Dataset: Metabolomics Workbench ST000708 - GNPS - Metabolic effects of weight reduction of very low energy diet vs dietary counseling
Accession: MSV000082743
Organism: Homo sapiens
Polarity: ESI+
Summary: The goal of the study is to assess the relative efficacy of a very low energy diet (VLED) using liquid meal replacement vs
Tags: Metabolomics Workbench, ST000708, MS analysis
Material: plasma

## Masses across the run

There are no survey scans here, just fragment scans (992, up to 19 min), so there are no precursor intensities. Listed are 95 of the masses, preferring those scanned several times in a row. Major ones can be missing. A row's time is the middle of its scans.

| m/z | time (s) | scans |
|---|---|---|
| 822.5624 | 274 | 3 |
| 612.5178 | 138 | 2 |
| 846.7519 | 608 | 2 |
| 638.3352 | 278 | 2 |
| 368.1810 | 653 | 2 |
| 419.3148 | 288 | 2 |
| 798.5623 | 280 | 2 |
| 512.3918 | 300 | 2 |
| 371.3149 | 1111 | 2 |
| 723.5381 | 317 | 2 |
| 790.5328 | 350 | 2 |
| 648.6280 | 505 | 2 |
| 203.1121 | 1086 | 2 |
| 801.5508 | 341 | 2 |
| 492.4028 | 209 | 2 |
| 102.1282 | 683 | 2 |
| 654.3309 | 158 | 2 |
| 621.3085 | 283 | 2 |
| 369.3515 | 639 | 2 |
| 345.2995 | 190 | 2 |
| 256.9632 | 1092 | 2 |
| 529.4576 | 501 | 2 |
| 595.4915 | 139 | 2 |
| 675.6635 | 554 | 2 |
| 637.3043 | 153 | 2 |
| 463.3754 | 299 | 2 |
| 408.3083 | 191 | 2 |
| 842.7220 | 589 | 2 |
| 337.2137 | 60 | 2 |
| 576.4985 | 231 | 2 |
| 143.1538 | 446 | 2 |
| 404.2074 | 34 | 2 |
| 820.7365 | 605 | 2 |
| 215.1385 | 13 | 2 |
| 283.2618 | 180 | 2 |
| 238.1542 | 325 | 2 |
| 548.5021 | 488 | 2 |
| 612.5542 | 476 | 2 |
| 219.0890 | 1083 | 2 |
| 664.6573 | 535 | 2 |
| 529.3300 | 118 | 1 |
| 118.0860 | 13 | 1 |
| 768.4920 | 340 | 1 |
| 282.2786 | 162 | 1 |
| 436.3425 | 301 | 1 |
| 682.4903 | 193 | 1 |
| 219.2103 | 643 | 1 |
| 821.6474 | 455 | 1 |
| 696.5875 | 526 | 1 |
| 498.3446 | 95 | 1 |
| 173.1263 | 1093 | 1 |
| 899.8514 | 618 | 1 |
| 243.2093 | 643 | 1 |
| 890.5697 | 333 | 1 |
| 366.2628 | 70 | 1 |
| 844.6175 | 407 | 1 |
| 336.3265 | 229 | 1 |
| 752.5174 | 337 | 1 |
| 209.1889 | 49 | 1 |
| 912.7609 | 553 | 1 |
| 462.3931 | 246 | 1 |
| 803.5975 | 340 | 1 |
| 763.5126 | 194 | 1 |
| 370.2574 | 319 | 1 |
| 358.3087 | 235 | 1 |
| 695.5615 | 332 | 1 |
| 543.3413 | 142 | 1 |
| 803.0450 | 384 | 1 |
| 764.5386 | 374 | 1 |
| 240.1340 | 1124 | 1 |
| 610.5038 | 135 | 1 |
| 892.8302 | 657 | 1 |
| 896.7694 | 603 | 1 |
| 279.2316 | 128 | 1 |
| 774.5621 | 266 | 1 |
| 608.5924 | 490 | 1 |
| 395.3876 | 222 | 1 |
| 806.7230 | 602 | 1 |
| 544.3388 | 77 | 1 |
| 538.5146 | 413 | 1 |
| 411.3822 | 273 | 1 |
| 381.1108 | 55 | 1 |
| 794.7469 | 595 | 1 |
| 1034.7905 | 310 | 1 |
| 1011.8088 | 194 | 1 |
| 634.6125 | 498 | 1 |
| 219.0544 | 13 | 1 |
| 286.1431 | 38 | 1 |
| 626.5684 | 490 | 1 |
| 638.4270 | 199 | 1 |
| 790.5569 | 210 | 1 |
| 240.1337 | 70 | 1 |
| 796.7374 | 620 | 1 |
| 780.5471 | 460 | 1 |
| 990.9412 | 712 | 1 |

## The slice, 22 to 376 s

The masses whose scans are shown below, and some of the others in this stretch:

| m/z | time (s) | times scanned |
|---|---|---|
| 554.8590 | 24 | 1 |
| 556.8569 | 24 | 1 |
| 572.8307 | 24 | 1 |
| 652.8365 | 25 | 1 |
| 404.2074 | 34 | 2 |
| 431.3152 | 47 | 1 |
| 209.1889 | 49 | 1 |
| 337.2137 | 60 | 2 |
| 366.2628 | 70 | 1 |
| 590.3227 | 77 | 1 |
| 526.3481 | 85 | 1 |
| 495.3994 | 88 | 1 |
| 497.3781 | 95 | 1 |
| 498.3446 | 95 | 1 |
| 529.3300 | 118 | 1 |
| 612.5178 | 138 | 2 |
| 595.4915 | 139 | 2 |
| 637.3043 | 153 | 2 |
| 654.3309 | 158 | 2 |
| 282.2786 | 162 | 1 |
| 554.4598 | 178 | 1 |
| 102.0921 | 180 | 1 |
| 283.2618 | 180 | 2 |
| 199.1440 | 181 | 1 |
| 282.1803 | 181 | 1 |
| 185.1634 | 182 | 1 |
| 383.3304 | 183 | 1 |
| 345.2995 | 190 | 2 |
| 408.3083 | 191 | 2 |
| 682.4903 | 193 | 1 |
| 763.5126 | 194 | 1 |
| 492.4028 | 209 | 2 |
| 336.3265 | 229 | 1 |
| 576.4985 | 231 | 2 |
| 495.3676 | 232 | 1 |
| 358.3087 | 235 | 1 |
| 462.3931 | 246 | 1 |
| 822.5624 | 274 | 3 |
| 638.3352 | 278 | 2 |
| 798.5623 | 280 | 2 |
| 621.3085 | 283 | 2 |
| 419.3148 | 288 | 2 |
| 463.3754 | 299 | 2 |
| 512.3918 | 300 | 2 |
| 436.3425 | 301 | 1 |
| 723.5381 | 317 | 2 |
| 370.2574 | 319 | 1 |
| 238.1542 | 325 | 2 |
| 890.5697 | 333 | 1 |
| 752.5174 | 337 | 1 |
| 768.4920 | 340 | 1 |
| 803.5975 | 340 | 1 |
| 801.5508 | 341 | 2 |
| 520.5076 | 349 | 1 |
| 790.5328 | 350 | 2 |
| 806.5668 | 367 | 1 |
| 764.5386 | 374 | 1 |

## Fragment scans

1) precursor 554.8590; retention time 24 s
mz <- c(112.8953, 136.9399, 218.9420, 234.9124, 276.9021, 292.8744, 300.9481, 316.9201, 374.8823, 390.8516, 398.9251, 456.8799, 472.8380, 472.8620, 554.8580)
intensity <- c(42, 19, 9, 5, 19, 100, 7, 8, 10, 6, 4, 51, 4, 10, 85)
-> Likely inorganic or metal-containing ion.

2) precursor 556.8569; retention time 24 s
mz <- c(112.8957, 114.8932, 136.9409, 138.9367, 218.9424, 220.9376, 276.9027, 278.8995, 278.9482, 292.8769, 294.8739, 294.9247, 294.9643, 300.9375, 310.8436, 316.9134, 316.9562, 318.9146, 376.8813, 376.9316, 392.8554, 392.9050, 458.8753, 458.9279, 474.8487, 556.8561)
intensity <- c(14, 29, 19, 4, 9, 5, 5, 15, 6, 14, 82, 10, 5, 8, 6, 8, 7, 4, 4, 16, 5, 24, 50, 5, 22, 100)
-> Likely inorganic or metal-containing ion.

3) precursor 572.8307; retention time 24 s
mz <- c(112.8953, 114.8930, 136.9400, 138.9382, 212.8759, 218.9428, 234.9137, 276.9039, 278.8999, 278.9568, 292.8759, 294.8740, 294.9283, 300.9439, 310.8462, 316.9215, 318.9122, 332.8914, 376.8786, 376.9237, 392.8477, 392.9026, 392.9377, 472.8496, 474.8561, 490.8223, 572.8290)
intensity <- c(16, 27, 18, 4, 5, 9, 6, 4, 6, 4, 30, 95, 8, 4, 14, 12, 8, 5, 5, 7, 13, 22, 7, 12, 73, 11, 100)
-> Likely inorganic or metal-containing ion.

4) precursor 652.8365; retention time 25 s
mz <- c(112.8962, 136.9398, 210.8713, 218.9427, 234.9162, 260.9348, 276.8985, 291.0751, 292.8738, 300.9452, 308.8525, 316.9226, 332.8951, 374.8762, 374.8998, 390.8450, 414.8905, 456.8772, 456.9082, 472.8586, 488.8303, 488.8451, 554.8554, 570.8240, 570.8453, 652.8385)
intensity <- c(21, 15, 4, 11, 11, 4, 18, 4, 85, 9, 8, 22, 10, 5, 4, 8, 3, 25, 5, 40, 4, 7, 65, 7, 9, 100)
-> Likely inorganic or metal-containing ion.

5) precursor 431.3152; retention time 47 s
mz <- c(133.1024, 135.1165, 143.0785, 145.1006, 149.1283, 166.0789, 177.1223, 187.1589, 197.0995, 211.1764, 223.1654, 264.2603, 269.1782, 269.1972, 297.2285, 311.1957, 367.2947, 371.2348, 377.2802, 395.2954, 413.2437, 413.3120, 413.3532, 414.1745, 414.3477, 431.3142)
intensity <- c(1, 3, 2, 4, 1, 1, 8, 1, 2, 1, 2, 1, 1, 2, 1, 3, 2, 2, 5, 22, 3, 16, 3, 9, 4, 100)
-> The ion is C27H43O4+.

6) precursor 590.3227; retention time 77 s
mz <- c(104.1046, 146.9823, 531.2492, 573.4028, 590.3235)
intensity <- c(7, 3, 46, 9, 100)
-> Likely the lipid LPC 22:6 (C30H50NO7P, [M+Na]+).
Peak formulas, by exact mass:
  146.9823 = C2H5NaO4P+
  531.2492 = C27H41NaO7P+
  590.3235 = C30H50NNaO7P+ (precursor)

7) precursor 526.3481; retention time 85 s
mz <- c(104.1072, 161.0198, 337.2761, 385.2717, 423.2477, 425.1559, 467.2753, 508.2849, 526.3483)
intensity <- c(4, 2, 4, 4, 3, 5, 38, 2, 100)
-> Mass differences fit C3H9N to 467.2753. Small ions: 104.1072 C5H14NO+. No confident formula. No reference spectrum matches.

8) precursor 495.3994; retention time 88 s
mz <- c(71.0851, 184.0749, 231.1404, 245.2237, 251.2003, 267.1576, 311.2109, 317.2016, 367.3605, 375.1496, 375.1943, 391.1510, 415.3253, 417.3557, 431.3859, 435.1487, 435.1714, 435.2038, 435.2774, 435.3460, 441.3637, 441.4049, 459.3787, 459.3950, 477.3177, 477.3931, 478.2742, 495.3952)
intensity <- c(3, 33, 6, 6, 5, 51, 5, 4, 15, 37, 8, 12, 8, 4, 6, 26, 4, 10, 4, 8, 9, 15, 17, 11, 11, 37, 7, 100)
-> Mass differences fit 2 H2O to 459.3787, CH2O2 + H2O to 431.3859. No confident formula. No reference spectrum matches.

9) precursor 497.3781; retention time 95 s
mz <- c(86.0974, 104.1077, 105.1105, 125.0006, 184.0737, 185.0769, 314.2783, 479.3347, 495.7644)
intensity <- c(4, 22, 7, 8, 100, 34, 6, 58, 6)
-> Tentatively the lipid LPC O-17:0 (C25H54NO6P, [M+H]+). What was isolated is the M+1 isotope of that ion.

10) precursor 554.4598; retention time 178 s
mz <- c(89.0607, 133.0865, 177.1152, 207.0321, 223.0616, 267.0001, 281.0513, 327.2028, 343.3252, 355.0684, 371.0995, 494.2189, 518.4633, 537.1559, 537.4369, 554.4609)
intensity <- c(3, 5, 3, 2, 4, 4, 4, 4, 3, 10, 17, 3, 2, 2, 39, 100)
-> Small ions: 133.0865 C6H13O3+, 89.0607 C4H9O2+. No confident formula. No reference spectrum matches.

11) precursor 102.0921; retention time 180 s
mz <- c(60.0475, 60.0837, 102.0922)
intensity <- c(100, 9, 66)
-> Ion formula probably C5H12NO+. Much of the strong signal is not assigned to this ion.

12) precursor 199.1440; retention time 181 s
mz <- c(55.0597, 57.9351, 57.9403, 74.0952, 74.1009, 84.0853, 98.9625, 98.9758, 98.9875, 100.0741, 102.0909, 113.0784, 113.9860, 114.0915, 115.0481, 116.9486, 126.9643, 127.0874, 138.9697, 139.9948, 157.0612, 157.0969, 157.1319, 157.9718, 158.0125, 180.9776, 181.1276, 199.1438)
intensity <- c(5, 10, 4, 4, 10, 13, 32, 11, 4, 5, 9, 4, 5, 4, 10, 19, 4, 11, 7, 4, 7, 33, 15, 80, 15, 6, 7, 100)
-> Ion formula probably C10H19N2O2+. This spectrum alone may not be enough to confirm it.

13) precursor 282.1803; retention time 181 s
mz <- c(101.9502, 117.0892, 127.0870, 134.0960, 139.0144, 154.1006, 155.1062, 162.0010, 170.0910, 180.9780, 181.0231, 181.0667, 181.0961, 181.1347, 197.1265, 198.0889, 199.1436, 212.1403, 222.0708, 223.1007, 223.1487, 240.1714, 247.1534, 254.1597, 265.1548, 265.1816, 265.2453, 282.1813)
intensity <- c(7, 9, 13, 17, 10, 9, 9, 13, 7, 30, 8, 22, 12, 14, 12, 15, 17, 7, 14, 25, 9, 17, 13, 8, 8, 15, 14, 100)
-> Mass differences fit NH3 to 265.1548. Small ions: 134.0960 C9H12N+, 127.0870 C6H11N2O+. No confident formula. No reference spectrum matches.

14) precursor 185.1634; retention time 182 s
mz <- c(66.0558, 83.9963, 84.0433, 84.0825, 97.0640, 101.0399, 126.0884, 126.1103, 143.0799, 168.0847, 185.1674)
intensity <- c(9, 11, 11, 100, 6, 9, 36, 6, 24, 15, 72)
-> Ion formula probably C10H21N2O+. This spectrum alone may not be enough to confirm it. Much of the strong signal is not assigned to this ion.

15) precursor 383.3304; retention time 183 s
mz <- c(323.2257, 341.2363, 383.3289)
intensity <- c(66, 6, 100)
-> Ion formula probably C27H43O+. This spectrum alone may not be enough to confirm it.

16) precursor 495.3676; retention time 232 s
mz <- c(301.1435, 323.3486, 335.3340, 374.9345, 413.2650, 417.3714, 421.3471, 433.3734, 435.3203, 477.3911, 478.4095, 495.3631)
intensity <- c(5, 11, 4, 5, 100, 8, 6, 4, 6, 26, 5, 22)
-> The ion is C29H51O6+. This ion alone may not settle the call. Much of the strong signal is not assigned to this ion.

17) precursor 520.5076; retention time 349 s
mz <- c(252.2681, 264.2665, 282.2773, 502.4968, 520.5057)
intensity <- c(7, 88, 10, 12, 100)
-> The ion is C34H66NO2+.

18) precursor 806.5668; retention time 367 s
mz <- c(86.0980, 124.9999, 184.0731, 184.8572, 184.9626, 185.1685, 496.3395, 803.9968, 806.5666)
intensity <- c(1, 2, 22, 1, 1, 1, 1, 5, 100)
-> [M+H]+ of PC 38:6, C46H80NO8P (rule-based lipid annotation).
Peak formulas, by exact mass:
  124.9999 = C2H6O4P+
  184.0731 = C5H15NO4P+
  806.5666 = C46H81NO8P+ (precursor)

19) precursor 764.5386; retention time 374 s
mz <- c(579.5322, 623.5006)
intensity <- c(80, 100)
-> Lipid: PS 34:0 (C40H78NO10P, [M+H]+).
Peak formulas, by exact mass:
  579.5322 = C37H71O4+
  623.5006 = C34H72O7P+

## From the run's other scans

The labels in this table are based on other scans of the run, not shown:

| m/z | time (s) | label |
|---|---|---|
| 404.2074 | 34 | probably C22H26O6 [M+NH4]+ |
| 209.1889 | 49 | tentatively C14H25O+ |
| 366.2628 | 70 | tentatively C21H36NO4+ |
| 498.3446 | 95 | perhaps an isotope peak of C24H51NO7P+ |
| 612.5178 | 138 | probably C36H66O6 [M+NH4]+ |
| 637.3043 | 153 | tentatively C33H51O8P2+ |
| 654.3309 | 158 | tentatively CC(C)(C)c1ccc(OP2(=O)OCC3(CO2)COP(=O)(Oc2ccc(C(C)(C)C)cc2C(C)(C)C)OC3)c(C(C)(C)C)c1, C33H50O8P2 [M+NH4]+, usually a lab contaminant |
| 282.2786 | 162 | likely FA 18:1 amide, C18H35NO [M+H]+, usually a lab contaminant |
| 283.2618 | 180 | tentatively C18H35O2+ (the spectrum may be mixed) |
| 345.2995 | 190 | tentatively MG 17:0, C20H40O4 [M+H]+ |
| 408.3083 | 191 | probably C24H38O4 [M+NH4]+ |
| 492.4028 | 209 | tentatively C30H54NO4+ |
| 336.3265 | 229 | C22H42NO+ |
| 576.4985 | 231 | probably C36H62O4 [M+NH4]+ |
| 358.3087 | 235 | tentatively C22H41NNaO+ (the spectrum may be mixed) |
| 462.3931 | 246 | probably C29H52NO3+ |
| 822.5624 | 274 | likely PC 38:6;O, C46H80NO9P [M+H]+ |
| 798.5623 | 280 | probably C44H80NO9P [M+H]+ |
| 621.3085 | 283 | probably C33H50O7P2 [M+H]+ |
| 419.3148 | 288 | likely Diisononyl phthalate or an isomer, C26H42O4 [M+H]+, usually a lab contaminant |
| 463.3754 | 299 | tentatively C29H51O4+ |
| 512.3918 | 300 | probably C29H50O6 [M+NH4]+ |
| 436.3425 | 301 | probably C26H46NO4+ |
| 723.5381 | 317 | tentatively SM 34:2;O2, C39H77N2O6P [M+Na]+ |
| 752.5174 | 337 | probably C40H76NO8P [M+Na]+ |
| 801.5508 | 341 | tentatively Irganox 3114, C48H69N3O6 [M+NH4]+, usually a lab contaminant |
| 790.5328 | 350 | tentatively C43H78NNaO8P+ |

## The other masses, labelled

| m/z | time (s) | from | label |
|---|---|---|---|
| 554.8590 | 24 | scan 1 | probably an inorganic or metal-containing ion |
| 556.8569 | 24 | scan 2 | probably an inorganic or metal-containing ion |
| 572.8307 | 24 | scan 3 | probably an inorganic or metal-containing ion |
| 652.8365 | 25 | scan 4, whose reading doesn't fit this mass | unknown |
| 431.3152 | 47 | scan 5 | probably C27H43O4+ |
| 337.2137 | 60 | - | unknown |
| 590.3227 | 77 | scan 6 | likely LPC 22:6, C30H50NO7P [M+Na]+ |
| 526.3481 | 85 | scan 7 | unknown |
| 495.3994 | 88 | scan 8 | unknown |
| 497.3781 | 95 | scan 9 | perhaps an isotope peak of C25H55NO6P+ |
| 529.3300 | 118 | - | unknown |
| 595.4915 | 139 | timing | probably [M+H]+ of the molecule that gives 612.5178 (C36H66O6) |
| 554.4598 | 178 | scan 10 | unknown |
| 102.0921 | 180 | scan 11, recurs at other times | tentatively C5H12NO+ (the spectrum may be mixed) (perhaps background, or a peak's tail) |
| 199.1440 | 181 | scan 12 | tentatively C10H19N2O2+ |
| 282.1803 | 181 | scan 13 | unknown |
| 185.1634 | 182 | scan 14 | tentatively C10H21N2O+ (the spectrum may be mixed) |
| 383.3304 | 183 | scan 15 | tentatively C27H43O+ |
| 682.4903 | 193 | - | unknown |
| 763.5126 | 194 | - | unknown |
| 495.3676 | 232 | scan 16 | probably C29H51O6+ (the spectrum may be mixed) |
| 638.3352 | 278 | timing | probably [M+NH4]+ of the molecule that gives 621.3085 (C33H50O7P2) |
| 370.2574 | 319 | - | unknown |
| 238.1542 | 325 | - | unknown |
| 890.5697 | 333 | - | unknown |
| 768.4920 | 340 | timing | probably [M+K]+ of the molecule that gives 752.5174 (C40H76NO8P) |
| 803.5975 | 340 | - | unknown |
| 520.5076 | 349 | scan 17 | probably C34H66NO2+ |
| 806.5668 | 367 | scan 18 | PC 38:6, C46H80NO8P [M+H]+ |
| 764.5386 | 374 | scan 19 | PS 34:0, C40H78NO10P [M+H]+ |

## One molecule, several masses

- At 138 s, 2 masses probably come from one molecule, C36H66O6: 612.5178 [M+NH4]+ and 595.4915 [M+H]+.
- At 283 s, 2 masses probably come from one molecule, C33H50O7P2: 621.3085 [M+H]+ and 638.3352 [M+NH4]+.
- At 337 s, 2 masses probably come from one molecule, C40H76NO8P: 752.5174 [M+Na]+ and 768.4920 [M+K]+.